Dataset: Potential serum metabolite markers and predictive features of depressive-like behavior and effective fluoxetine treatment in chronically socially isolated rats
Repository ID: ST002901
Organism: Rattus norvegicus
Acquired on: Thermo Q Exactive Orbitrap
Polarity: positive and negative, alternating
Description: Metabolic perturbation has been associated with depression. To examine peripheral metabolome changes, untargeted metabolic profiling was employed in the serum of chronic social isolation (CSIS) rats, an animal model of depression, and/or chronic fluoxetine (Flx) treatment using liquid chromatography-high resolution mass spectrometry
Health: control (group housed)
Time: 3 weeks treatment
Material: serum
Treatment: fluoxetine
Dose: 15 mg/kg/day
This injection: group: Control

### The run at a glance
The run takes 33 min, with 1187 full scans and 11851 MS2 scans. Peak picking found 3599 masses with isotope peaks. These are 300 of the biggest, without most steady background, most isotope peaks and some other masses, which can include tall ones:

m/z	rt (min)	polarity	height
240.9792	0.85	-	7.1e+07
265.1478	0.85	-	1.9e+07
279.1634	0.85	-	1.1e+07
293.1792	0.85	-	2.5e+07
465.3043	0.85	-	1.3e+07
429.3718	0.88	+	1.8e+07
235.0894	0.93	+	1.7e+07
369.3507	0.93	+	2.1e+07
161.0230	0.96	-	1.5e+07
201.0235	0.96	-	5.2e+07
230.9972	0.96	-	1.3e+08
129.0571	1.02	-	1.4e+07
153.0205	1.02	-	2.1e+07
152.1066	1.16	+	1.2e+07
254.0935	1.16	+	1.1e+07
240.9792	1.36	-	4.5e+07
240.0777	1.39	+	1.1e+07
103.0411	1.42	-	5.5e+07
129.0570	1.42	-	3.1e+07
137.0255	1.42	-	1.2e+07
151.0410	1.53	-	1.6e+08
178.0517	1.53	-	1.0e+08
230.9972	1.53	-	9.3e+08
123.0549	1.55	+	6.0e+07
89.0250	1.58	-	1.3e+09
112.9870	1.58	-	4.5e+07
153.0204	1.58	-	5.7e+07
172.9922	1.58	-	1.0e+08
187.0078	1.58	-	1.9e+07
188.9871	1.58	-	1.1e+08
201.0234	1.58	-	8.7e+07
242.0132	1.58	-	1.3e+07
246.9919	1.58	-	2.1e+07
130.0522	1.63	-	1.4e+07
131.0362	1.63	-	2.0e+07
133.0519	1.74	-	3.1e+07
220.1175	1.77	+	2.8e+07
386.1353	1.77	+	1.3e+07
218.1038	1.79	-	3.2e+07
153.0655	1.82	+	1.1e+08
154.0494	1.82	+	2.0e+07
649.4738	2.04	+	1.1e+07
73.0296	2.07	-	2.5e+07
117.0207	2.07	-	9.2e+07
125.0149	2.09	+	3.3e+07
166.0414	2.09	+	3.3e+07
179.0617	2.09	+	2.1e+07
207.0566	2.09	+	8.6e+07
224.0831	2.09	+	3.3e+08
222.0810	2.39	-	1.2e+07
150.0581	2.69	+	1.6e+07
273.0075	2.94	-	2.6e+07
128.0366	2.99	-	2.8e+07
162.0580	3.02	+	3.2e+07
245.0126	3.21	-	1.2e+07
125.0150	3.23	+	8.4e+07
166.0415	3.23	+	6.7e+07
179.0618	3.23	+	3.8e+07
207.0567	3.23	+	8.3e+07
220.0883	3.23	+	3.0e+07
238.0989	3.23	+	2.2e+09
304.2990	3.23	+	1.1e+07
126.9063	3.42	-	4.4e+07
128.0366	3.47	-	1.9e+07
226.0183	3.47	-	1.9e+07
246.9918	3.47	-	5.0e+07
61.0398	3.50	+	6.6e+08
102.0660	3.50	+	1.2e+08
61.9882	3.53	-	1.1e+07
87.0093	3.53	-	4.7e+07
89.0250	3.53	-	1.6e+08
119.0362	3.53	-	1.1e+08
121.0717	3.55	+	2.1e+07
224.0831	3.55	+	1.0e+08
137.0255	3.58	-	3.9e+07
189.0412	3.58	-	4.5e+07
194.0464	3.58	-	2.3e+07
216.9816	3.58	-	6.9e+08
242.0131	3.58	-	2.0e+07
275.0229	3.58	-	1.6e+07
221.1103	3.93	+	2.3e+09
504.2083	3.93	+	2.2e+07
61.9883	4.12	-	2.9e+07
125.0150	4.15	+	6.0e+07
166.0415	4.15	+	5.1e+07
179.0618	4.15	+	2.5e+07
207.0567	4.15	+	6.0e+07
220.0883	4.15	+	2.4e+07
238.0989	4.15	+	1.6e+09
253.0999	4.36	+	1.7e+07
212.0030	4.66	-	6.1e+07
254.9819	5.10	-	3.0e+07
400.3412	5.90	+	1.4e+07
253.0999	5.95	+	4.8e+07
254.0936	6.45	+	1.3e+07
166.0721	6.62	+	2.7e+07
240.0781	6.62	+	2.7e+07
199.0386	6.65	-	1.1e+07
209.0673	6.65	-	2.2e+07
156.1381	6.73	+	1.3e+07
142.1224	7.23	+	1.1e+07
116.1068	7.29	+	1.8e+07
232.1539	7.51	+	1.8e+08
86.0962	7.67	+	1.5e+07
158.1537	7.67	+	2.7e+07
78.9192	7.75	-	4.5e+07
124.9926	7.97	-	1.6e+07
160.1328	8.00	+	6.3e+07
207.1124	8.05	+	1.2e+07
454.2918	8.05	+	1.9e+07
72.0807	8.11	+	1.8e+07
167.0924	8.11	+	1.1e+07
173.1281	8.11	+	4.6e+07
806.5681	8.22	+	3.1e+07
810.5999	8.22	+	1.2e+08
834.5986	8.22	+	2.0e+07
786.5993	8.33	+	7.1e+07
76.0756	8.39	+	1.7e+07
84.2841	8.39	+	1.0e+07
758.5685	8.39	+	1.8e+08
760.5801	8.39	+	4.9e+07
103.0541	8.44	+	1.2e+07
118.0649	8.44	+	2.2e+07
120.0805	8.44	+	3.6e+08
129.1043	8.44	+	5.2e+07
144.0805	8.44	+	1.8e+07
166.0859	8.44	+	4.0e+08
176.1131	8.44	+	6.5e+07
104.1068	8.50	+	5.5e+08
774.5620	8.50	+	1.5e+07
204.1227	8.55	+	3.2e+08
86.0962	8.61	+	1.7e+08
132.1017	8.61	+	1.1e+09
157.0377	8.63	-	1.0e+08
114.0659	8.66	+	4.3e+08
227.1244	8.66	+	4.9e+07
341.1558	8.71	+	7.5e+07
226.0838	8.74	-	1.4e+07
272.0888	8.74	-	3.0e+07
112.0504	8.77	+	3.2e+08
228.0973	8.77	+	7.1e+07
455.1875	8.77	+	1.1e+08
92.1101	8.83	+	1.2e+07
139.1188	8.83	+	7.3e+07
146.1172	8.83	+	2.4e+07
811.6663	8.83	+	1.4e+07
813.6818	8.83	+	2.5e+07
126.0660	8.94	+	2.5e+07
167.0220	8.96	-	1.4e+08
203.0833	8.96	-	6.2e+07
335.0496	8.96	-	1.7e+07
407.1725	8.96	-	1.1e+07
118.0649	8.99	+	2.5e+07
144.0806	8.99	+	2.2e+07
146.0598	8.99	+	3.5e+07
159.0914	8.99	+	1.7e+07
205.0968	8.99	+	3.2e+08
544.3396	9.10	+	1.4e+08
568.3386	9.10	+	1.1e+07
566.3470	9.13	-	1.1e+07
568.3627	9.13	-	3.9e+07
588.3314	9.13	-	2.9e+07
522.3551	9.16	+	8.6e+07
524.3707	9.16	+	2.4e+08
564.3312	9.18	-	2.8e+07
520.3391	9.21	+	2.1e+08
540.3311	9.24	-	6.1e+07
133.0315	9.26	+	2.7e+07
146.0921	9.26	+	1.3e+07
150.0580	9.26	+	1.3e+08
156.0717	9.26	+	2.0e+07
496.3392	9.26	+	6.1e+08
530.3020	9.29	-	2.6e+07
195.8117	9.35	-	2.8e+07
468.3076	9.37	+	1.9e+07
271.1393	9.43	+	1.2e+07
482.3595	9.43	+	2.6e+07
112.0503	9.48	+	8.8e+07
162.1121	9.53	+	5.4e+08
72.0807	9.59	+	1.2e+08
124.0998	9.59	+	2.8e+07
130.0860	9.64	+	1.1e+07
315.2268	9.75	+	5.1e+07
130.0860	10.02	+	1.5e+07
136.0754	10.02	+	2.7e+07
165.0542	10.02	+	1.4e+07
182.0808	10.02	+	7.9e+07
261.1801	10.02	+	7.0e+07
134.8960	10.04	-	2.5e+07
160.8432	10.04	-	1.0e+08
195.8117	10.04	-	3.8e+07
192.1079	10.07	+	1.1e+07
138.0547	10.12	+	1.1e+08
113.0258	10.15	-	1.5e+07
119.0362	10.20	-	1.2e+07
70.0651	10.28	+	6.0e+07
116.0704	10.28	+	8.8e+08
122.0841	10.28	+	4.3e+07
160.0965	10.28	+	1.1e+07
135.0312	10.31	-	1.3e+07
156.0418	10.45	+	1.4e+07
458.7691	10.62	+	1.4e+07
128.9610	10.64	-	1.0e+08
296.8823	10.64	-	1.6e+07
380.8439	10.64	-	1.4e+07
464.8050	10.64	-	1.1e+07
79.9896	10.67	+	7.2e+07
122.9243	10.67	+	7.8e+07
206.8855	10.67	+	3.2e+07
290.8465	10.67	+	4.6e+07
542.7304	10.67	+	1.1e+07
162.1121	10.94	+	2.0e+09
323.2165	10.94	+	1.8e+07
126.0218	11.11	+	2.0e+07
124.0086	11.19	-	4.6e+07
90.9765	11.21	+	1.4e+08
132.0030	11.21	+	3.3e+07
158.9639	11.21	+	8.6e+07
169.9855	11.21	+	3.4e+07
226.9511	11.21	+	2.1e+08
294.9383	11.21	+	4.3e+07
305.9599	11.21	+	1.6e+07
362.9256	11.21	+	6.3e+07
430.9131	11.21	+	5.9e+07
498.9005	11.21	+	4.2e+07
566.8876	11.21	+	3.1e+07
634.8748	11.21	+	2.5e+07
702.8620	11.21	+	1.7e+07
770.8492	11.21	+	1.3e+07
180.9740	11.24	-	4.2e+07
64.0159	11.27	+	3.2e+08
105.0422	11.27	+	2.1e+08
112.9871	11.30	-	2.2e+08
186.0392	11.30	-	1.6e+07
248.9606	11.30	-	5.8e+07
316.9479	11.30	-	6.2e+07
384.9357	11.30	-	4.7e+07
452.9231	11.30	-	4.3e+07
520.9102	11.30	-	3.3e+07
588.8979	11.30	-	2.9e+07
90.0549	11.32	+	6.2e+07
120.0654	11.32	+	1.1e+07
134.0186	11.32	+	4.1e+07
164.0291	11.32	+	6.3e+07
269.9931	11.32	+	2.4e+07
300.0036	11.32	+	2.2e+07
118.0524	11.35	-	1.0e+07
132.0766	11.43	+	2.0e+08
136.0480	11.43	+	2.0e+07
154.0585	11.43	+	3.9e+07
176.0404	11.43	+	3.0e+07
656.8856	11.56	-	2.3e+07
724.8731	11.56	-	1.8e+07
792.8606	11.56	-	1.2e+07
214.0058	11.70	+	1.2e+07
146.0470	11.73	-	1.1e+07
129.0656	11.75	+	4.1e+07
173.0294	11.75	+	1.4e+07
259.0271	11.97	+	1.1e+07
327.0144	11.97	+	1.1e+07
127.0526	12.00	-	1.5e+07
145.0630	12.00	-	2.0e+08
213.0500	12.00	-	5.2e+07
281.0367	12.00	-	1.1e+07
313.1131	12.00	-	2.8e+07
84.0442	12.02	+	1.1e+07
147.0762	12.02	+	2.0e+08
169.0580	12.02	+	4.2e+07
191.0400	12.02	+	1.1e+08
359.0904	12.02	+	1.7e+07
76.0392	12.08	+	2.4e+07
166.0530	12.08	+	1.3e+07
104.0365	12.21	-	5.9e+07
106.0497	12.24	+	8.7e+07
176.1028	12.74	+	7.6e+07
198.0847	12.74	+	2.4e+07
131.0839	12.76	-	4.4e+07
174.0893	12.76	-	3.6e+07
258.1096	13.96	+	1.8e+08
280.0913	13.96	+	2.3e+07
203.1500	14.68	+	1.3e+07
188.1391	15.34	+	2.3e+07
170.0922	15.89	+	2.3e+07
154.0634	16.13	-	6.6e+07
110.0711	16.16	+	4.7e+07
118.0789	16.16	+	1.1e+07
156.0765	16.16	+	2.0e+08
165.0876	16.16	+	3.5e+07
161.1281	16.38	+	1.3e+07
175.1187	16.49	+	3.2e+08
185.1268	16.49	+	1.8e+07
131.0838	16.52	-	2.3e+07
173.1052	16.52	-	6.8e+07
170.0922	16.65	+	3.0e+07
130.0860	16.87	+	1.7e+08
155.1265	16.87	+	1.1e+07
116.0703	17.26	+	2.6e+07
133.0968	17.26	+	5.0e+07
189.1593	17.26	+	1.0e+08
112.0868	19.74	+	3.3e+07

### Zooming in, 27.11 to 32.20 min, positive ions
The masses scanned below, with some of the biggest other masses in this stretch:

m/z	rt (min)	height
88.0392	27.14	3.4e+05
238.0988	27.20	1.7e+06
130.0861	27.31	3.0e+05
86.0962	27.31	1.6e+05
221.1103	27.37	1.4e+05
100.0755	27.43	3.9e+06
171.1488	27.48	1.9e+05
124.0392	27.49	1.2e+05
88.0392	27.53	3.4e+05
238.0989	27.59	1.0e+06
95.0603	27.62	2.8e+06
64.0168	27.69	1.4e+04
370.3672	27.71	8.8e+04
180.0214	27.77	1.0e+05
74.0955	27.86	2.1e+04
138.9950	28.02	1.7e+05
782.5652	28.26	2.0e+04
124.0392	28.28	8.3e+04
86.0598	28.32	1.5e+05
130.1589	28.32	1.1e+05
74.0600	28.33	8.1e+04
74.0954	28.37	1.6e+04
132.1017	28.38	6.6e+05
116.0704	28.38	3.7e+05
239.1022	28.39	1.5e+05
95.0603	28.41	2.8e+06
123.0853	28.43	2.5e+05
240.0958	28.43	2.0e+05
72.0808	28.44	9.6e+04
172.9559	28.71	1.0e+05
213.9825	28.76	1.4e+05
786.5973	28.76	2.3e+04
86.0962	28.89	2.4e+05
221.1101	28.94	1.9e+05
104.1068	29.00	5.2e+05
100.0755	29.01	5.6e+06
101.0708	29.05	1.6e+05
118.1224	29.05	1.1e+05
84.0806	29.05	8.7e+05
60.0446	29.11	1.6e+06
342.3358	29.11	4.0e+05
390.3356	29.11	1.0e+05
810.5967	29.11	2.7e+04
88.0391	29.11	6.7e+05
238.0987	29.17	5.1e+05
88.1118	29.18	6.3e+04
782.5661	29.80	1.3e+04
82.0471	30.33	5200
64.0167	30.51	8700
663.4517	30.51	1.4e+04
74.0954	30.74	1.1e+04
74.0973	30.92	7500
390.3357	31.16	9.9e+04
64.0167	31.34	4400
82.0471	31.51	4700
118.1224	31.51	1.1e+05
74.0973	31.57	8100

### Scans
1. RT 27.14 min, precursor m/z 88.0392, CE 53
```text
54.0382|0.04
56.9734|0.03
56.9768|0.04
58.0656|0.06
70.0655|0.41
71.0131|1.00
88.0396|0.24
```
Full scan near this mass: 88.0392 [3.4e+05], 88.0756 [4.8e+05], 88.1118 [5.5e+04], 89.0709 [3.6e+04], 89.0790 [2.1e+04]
Composition C3H6NO2+; not identified further. This scan alone may not settle the call. The spectrum may be mixed.
Assigned peaks: 88.0396 C3H6NO2+ precursor; 71.0131 C3H3O2+ (NH3 lost)

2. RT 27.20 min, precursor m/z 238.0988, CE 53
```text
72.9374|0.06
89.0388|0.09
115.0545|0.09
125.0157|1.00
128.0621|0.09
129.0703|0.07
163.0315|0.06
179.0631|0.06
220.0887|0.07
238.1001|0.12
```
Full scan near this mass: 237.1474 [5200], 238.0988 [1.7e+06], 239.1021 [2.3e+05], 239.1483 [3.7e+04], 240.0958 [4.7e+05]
Putatively Ketamine (C13H16ClNO, [M+H]+): CNC1(c2ccccc2Cl)CCCCC1=O Regioisomers cannot be ruled out by MS2.
Assigned peaks: 238.1001 C13H17ClNO+ precursor; 163.0315 C10H8Cl+ (C3H9NO lost); 129.0703 C10H9+; 125.0157 C7H6Cl+ chlorobenzyl; 115.0545 C9H7+; 89.0388 C7H5+

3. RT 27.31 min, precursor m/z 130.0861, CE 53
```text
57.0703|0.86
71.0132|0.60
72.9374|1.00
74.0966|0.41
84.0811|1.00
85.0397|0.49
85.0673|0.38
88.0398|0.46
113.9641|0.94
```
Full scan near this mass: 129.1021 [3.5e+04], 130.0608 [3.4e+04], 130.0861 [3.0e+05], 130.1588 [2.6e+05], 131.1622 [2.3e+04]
Composition C6H12NO2+; not identified further.
Assigned peaks: 88.0398 C3H6NO2+ (C3H6 lost); 84.0811 C5H10N+ (CH2O2 lost); 74.0966 C4H12N+ (C2O2 lost); 71.0132 C3H3O2+ (C3H9N lost); 57.0703 C4H9+ (C2H3NO2 lost)

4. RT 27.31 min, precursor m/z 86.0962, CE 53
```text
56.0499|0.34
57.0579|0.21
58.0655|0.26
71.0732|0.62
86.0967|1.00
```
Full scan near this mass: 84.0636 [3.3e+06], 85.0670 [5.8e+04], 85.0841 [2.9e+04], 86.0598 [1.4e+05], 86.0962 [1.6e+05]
Composition C5H12N+; not identified further. Class: Organonitrogen compounds.
Assigned peaks: 86.0967 C5H12N+ precursor; 58.0655 C3H8N+ (C2H4 lost); 56.0499 C3H6N+ (C2H6 lost)

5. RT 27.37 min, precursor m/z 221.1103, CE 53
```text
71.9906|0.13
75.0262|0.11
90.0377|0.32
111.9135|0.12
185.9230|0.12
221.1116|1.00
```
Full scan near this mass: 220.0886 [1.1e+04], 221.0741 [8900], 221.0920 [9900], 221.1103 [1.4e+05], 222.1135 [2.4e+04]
Xylazine, Cc1cccc(C)c1NC1=NCCCS1; C12H16N2S, [M+H]+. No standard was run.
Chance of each structure for C12H16N2S [M+H]+: 0.96 Xylazine, Cc1cccc(C)c1NC1=NCCCS1; 0.04 none of these
Assigned peaks: 221.1116 C12H17N2S+ precursor; 90.0377 C3H8NS+; 75.0262 C3H7S+; 71.9906 C2H2NS+

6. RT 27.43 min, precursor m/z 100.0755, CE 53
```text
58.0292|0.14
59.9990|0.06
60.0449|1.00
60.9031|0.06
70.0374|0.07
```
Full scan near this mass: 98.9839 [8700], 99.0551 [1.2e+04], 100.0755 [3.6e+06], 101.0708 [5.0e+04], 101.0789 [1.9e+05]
Composition C5H10NO+; not identified further.
Assigned peaks: 60.0449 C2H6NO+ (C3H4 lost); 58.0292 C2H4NO+ (C3H6 lost)

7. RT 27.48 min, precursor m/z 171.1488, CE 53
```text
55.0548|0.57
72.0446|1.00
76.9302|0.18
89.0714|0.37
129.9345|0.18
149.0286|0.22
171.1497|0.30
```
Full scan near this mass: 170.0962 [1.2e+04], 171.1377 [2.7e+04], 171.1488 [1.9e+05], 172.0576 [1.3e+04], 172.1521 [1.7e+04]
Ion C9H19N2O+, likely [M+H]+ of C9H18N2O; structure open.
Chance of each structure for C9H18N2O [M+H]+: 0.29 3-Cyclohexyl-1,1-dimethylurea, CN(C)C(=O)NC1CCCCC1; 0.04 N,N,4,4,6-pentamethyl-5,6-dihydro-1,3-oxazin-2-amine, CC1CC(C)(C)N=C(N(C)C)O1; 0.67 none of these
Assigned peaks: 171.1497 C9H19N2O+ precursor; 89.0714 C3H9N2O+ (C6H10 lost); 72.0446 C3H6NO+ (C6H13N lost); 55.0548 C4H7+

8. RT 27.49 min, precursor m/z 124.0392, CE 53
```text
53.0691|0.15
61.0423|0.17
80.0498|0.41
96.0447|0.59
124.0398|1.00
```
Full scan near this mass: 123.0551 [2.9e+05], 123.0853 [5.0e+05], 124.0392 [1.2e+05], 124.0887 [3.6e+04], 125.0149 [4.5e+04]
Ion C6H6NO2+, likely [M+H]+ of C6H5NO2; structure open.
Chance of each structure for C6H5NO2 [M+H]+: 0.48 nicotinic acid, O=C(O)c1cccnc1; 0.21 Isonicotinic acid, O=C(O)c1ccncc1; 0.31 none of these
Assigned peaks: 124.0398 C6H6NO2+ precursor; 96.0447 C5H6NO+ (CO lost); 80.0498 C5H6N+ (CO2 lost)

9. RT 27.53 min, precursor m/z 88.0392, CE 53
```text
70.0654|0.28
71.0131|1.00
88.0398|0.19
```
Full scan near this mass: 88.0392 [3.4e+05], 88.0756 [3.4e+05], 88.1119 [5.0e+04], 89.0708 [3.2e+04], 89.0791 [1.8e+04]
Composition C3H6NO2+; not identified further.
Assigned peaks: 88.0398 C3H6NO2+ precursor; 71.0131 C3H3O2+ (NH3 lost)

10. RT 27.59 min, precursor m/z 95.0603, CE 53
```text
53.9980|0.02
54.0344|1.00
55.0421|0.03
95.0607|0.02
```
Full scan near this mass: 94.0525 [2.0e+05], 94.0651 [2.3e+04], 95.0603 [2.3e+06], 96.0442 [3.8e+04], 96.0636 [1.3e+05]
Composition C5H7N2+; not identified further.
Assigned peaks: 95.0607 C5H7N2+ precursor; 54.0344 C3H4N+ (C2H3N lost)

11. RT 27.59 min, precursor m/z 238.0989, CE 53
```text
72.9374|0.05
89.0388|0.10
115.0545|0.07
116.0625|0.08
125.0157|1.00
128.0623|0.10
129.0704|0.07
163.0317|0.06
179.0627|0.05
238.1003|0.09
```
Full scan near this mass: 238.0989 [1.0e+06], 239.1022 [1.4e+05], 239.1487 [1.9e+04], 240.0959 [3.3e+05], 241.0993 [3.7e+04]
Composition C13H17ClNO+; not identified further.
Assigned peaks: 238.1003 C13H17ClNO+ precursor; 179.0627 C11H12Cl+ (C2H5NO lost); 163.0317 C10H8Cl+ (C3H9NO lost); 129.0704 C10H9+; 125.0157 C7H6Cl+; 115.0545 C9H7+; 89.0388 C7H5+

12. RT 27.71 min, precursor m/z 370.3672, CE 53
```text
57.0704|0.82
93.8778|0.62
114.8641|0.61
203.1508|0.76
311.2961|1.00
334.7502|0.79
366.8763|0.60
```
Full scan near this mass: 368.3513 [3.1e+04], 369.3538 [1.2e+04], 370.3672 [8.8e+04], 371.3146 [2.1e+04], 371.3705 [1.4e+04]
Ion formula probably C23H48NO2+. Much of the strong signal is not assigned to this ion.

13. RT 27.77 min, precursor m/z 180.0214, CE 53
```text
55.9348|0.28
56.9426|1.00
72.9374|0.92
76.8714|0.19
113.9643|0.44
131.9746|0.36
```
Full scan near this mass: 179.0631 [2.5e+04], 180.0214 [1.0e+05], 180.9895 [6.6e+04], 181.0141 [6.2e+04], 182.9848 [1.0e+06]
Reads as inorganic or metal-containing ion.

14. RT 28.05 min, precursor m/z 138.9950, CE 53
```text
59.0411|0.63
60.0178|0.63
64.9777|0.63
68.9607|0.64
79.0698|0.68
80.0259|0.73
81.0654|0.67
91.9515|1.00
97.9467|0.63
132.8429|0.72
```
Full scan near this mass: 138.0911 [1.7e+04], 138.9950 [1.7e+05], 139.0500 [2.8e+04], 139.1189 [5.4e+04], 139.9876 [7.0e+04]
Reads as inorganic or metal-containing ion.

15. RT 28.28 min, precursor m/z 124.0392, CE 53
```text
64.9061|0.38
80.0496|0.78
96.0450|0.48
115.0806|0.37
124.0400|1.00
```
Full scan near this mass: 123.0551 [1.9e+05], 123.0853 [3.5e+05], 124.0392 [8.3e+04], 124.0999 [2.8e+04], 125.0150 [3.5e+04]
[M+H]+ of C6H5NO2; a weak lead is nicotinic acid, O=C(O)c1cccnc1 or something close to it.
Chance of each structure for C6H5NO2 [M+H]+: 0.48 nicotinic acid, O=C(O)c1cccnc1; 0.21 Isonicotinic acid, O=C(O)c1ccncc1; 0.31 none of these
Assigned peaks: 124.0400 C6H6NO2+ precursor; 96.0450 C5H6NO+ (CO lost); 80.0496 C5H6N+ (CO2 lost)

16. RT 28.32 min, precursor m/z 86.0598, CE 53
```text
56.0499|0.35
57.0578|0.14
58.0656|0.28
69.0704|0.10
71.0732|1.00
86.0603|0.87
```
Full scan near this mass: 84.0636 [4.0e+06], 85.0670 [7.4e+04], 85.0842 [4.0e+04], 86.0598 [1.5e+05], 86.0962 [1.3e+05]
Ion C4H8NO+, likely [M+H]+ of C4H7NO; structure open. The spectrum may be mixed.

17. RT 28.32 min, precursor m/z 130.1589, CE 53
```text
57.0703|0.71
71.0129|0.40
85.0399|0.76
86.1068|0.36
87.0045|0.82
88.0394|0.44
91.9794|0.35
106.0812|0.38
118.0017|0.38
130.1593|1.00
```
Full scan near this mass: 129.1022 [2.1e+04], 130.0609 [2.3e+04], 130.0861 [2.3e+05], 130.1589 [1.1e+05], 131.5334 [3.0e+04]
Ion formula probably C8H20N+. Much of the strong signal is not assigned to this ion. The spectrum may be mixed.

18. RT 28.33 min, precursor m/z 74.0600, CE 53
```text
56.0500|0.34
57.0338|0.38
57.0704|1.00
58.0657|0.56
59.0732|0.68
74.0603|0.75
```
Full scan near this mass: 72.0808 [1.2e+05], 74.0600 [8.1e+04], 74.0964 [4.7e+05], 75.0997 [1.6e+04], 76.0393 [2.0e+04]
Ion C3H8NO+, likely [M+H]+ of C3H7NO; structure open. The spectrum may be mixed.

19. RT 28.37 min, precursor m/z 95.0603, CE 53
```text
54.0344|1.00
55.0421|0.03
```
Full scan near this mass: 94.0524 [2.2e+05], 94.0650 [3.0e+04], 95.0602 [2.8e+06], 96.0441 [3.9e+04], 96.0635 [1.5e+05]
Composition C5H7N2+; not identified further.
Assigned peaks: 54.0344 C3H4N+ (C2H3N lost)

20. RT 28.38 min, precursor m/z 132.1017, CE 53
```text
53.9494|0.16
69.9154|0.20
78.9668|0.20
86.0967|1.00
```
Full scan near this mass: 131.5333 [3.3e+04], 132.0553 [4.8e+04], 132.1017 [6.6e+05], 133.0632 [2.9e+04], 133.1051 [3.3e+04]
Ion C6H14NO2+, likely [M+H]+ of C6H13NO2; structure open. Class: Carboxylic acids and derivatives.
Chance of each structure for C6H13NO2 [M+H]+: 0.27 Isoleucine, CCC(C)C(N)C(=O)O; 0.06 Leucine, CC(C)CC(N)C(=O)O; 0.67 none of these
Assigned peaks: 86.0967 C5H12N+ (CH2O2 lost)

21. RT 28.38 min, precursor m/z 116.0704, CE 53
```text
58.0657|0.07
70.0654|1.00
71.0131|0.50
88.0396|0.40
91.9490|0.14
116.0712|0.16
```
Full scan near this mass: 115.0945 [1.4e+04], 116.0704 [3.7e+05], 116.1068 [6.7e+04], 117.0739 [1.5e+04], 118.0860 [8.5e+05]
Tentatively Proline, O=C(O)C1CCCN1 (C5H9NO2, [M+H]+).
Chance of each structure for C5H9NO2 [M+H]+: 0.59 Proline, O=C(O)C1CCCN1; 0.41 none of these
Assigned peaks: 116.0712 C5H10NO2+ precursor; 88.0396 C3H6NO2+ (C2H4 lost); 71.0131 C3H3O2+ (C2H7N lost); 70.0654 C4H8N+ (CH2O2 lost); 58.0657 C3H8N+ (C2H2O2 lost)

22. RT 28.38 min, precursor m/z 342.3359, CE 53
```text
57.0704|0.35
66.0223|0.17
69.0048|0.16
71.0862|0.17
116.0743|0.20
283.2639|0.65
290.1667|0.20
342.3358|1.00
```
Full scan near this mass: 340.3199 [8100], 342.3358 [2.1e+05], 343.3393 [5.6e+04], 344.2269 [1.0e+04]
[M]+ of C21H44NO2; a weak lead is hexadecanoylcholine, CCCCCCCCCCCCCCCC(=O)OCC[N+](C)(C)C or something close to it.
Chance of each structure for C21H44NO2 [M]+: 0.46 hexadecanoylcholine, CCCCCCCCCCCCCCCC(=O)OCC[N+](C)(C)C; 0.54 none of these
Assigned peaks: 342.3358 C21H44NO2+ precursor; 283.2639 C18H35O2+ (C3H9N lost); 71.0862 C5H11+; 57.0704 C4H9+

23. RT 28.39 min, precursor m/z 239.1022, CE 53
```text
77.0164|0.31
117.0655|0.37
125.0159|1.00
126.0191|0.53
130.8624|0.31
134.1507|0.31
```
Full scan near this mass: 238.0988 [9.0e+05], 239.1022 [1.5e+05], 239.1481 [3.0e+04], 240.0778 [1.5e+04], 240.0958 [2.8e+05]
Composition C13H17ClNO+; not identified further. What was isolated is the M+1 isotope of that ion.

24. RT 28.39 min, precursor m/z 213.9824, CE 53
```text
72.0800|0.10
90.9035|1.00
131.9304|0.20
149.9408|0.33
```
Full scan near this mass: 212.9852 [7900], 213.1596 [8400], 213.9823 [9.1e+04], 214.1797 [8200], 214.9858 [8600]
Reads as inorganic or metal-containing ion. This scan alone may not settle the call.

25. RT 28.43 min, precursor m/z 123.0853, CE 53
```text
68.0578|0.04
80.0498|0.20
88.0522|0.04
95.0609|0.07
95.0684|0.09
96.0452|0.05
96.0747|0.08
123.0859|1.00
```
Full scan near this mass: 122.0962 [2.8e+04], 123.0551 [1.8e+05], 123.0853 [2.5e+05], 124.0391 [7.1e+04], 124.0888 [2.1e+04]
Precursor loses HCN to 96.0747.

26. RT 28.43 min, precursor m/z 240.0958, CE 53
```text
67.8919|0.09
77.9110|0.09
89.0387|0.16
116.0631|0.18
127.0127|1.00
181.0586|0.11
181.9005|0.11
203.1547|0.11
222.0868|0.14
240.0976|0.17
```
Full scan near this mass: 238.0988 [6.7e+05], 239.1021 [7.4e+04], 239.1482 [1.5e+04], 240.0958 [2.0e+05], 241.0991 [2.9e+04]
Composition C13H17ClNO+; not identified further. What was isolated is the M+2 isotope of that ion.

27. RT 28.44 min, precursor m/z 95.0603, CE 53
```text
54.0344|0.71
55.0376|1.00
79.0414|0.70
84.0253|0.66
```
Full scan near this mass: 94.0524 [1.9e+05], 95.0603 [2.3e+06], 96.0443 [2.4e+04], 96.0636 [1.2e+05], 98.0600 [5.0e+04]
Ion formula probably C5H7N2+. Much of the strong signal is not assigned to this ion.

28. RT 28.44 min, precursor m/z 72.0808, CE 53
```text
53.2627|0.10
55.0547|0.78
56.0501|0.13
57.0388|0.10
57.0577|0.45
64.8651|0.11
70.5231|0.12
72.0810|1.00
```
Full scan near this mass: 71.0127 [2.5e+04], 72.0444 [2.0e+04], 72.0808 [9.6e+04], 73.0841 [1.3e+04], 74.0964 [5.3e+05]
Ion C4H10N+, likely [M+H]+ of C4H9N; structure open.
Assigned peaks: 72.0810 C4H10N+ precursor; 56.0501 C3H6N+ (CH4 lost); 55.0547 C4H7+ (NH3 lost)

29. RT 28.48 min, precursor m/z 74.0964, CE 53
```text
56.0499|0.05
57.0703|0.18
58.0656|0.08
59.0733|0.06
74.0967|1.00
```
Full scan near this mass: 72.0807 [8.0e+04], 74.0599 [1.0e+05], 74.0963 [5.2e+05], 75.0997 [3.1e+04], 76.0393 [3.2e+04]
Composition C4H12N+; not identified further.
Assigned peaks: 74.0967 C4H12N+ precursor; 58.0656 C3H8N+ (CH4 lost); 57.0703 C4H9+ (NH3 lost)

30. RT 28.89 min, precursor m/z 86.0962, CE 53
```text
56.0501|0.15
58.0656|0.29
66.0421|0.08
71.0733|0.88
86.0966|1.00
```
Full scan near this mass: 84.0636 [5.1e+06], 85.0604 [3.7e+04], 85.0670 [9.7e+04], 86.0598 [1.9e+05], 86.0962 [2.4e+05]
Composition C5H12N+; not identified further.
Assigned peaks: 86.0966 C5H12N+ precursor; 58.0656 C3H8N+ (C2H4 lost); 56.0501 C3H6N+ (C2H6 lost)

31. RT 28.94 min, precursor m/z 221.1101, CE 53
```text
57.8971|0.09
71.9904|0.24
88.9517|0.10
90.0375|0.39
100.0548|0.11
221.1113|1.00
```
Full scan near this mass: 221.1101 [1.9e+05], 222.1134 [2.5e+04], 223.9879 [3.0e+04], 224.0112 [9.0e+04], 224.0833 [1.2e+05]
Xylazine, Cc1cccc(C)c1NC1=NCCCS1; C12H16N2S, [M+H]+. No standard was run.
Chance of each structure for C12H16N2S [M+H]+: 0.96 Xylazine, Cc1cccc(C)c1NC1=NCCCS1; 0.04 none of these
Assigned peaks: 221.1113 C12H17N2S+ precursor; 90.0375 C3H8NS+; 71.9904 C2H2NS+

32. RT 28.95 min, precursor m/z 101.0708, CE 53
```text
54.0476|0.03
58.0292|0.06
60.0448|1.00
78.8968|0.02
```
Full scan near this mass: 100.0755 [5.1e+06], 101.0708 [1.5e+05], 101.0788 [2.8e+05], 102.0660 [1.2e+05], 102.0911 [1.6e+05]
Composition C4H9N2O+; not identified further.
Assigned peaks: 60.0448 C2H6NO+ (C2H3N lost); 58.0292 C2H4NO+ (C2H5N lost)

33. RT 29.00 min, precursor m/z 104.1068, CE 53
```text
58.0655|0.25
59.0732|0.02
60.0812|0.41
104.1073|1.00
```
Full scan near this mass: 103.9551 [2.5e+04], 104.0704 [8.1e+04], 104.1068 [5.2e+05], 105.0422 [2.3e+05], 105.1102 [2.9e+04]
Choline, C[N+](C)(C)CCO; C5H14NO, [M]+. No standard was run. Class: Organonitrogen compounds.
Chance of each structure for C5H14NO [M]+: 0.92 Choline, C[N+](C)(C)CCO; 0.08 none of these
Assigned peaks: 104.1073 C5H14NO+ precursor; 60.0812 C3H10N+ protonated trimethylamine; 58.0655 C3H8N+ dimethyliminium

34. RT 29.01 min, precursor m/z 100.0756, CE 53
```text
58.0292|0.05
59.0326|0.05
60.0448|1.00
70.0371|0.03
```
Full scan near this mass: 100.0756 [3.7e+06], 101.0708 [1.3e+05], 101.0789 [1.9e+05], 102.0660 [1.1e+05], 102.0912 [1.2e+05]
Composition C5H10NO+; not identified further.
Assigned peaks: 60.0448 C2H6NO+ (C3H4 lost); 58.0292 C2H4NO+ (C3H6 lost)

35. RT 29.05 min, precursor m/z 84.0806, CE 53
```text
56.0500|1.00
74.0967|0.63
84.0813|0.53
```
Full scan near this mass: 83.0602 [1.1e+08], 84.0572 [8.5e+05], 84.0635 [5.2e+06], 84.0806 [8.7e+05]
Composition C5H10N+; not identified further.
Chance of each structure for C5H11NO [M+H-H2O]+: 0.17 N-Butylformamide, CCCCNC=O; 0.03 Diethylformamide, CCN(C=O)CC; 0.80 none of these
Assigned peaks: 84.0813 C5H10N+ precursor; 56.0500 C3H6N+ (C2H4 lost)

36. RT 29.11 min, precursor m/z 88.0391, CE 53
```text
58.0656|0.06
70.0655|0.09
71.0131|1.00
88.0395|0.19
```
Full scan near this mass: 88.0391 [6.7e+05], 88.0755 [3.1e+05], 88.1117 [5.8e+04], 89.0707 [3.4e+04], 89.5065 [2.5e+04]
Composition C3H6NO2+; not identified further.
Assigned peaks: 88.0395 C3H6NO2+ precursor; 71.0131 C3H3O2+ (NH3 lost)

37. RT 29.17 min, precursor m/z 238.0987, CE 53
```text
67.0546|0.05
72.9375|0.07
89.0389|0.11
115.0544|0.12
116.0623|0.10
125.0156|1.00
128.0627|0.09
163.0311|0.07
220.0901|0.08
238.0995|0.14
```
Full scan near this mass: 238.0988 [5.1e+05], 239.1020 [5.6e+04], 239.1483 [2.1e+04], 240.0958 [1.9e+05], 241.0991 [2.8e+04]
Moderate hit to Ketamine, c1cccc(C2(NC)CCCCC2=O)c1Cl; C13H16ClNO as [M+H]+. The formula is firmer than the structure.
Assigned peaks: 238.0995 C13H17ClNO+ precursor; 163.0311 C10H8Cl+ (C3H9NO lost); 125.0156 C7H6Cl+; 116.0623 C9H8+•; 115.0544 C9H7+; 89.0389 C7H5+; 67.0546 C5H7+

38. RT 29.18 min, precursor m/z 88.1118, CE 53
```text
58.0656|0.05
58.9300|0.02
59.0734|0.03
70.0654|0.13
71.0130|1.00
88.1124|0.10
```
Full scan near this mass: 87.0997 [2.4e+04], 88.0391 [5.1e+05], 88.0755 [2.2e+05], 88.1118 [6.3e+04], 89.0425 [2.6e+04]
Ion formula probably C5H14N+. Much of the strong signal is not assigned to this ion. The spectrum may be mixed.

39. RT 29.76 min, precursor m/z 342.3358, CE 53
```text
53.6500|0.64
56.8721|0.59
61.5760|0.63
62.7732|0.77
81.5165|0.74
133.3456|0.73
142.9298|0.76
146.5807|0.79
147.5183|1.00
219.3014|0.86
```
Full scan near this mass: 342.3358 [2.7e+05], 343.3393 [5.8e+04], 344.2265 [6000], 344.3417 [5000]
Ion formula probably C21H44NO2+. This scan alone may not settle the call. Much of the strong signal is not assigned to this ion.

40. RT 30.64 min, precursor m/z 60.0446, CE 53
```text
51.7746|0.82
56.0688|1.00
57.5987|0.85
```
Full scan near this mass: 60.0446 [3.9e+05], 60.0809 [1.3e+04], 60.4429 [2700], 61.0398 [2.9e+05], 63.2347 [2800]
Ion formula probably C2H6NO+. Possibly formed in the source. Much of the strong signal is not assigned to this ion.

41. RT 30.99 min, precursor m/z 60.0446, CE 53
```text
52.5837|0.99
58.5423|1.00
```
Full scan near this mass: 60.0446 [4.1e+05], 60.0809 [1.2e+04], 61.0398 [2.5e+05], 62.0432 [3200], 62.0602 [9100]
Ion formula probably C2H6NO+. Possibly formed in the source. Much of the strong signal is not assigned to this ion.

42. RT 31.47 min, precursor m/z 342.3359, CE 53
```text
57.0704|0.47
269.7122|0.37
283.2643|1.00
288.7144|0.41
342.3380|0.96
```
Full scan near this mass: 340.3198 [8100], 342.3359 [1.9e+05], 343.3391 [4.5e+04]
Composition C21H44NO2+; not identified further.
Chance of each structure for C21H44NO2 [M]+: 0.35 hexadecanoylcholine, CCCCCCCCCCCCCCCC(=O)OCC[N+](C)(C)C; 0.65 none of these
Assigned peaks: 342.3380 C21H44NO2+ precursor; 283.2643 C18H35O2+ (C3H9N lost); 57.0704 C4H9+

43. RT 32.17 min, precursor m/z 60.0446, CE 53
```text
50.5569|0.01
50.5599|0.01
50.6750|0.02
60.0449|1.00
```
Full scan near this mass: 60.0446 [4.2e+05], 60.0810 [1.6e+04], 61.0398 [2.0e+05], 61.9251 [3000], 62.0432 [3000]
Ion formula probably C2H6NO+. Possibly formed in the source.

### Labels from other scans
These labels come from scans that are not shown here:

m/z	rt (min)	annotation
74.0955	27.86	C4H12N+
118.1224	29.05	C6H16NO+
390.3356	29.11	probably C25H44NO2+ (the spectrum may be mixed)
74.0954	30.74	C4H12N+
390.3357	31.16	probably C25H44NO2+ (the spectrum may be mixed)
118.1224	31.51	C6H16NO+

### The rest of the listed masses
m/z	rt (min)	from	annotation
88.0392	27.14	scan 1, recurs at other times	probably C3H6NO2+ (the spectrum may be mixed) (perhaps background, or a peak's tail)
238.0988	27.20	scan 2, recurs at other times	putatively Ketamine, C13H16ClNO [M+H]+ (perhaps background, or a peak's tail)
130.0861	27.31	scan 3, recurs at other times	C6H12NO2+ (perhaps background, or a peak's tail)
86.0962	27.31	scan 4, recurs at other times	C5H12N+ (perhaps background, or a peak's tail)
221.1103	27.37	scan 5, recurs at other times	Xylazine, C12H16N2S [M+H]+ (perhaps background, or a peak's tail)
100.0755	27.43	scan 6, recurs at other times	C5H10NO+ (perhaps background, or a peak's tail)
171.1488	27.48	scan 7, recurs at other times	probably C9H18N2O [M+H]+ (perhaps background, or a peak's tail)
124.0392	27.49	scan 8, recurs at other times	probably C6H5NO2 [M+H]+ (perhaps background, or a peak's tail)
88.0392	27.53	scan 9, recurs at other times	C3H6NO2+ (perhaps background, or a peak's tail)
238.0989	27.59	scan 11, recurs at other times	C13H17ClNO+ (perhaps background, or a peak's tail)
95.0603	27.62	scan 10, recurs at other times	C5H7N2+ (perhaps background, or a peak's tail)
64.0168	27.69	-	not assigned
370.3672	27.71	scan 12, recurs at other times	tentatively C23H48NO2+ (the spectrum may be mixed) (perhaps background, or a peak's tail)
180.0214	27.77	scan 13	probably an inorganic or metal-containing ion
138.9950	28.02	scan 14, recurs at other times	probably an inorganic or metal-containing ion (perhaps background, or a peak's tail)
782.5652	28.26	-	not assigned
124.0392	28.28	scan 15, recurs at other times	tentatively nicotinic acid or an isomer, C6H5NO2 [M+H]+ (perhaps background, or a peak's tail)
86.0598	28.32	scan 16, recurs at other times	probably C4H7NO [M+H]+ (the spectrum may be mixed) (perhaps background, or a peak's tail)
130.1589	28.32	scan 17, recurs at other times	tentatively C8H20N+ (the spectrum may be mixed) (perhaps background, or a peak's tail)
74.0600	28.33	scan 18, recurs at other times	probably C3H7NO [M+H]+ (the spectrum may be mixed) (perhaps background, or a peak's tail)
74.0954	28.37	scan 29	C4H12N+
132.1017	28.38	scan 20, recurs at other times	probably C6H13NO2 [M+H]+ (perhaps background, or a peak's tail)
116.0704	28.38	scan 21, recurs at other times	tentatively Proline, C5H9NO2 [M+H]+ (perhaps background, or a peak's tail)
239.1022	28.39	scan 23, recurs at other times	perhaps an isotope peak of C13H17ClNO+ (perhaps background, or a peak's tail)
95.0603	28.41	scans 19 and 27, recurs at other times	C5H7N2+ (perhaps background, or a peak's tail)
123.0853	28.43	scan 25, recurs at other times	not assigned (perhaps background, or a peak's tail)
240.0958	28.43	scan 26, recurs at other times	perhaps an isotope peak of C13H17ClNO+ (perhaps background, or a peak's tail)
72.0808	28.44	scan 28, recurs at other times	probably C4H9N [M+H]+ (perhaps background, or a peak's tail)
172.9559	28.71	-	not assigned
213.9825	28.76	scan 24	probably an inorganic or metal-containing ion
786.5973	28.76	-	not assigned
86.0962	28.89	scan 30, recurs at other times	C5H12N+ (perhaps background, or a peak's tail)
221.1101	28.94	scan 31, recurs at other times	Xylazine, C12H16N2S [M+H]+ (perhaps background, or a peak's tail)
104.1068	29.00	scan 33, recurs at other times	Choline, C5H14NO [M]+ (perhaps background, or a peak's tail)
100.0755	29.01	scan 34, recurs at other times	C5H10NO+ (perhaps background, or a peak's tail)
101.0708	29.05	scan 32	C4H9N2O+
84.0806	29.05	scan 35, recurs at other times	C5H10N+ (perhaps background, or a peak's tail)
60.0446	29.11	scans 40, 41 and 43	tentatively C2H6NO+ (the spectrum may be mixed)
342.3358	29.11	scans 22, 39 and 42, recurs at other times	tentatively hexadecanoylcholine or an isomer, C21H44NO2 [M]+ (perhaps background, or a peak's tail)
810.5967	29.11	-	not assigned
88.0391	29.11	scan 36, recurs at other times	C3H6NO2+ (perhaps background, or a peak's tail)
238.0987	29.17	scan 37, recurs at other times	tentatively Ketamine or an isomer, C13H16ClNO [M+H]+ (perhaps background, or a peak's tail)
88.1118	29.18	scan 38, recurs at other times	tentatively C5H14N+ (the spectrum may be mixed) (perhaps background, or a peak's tail)
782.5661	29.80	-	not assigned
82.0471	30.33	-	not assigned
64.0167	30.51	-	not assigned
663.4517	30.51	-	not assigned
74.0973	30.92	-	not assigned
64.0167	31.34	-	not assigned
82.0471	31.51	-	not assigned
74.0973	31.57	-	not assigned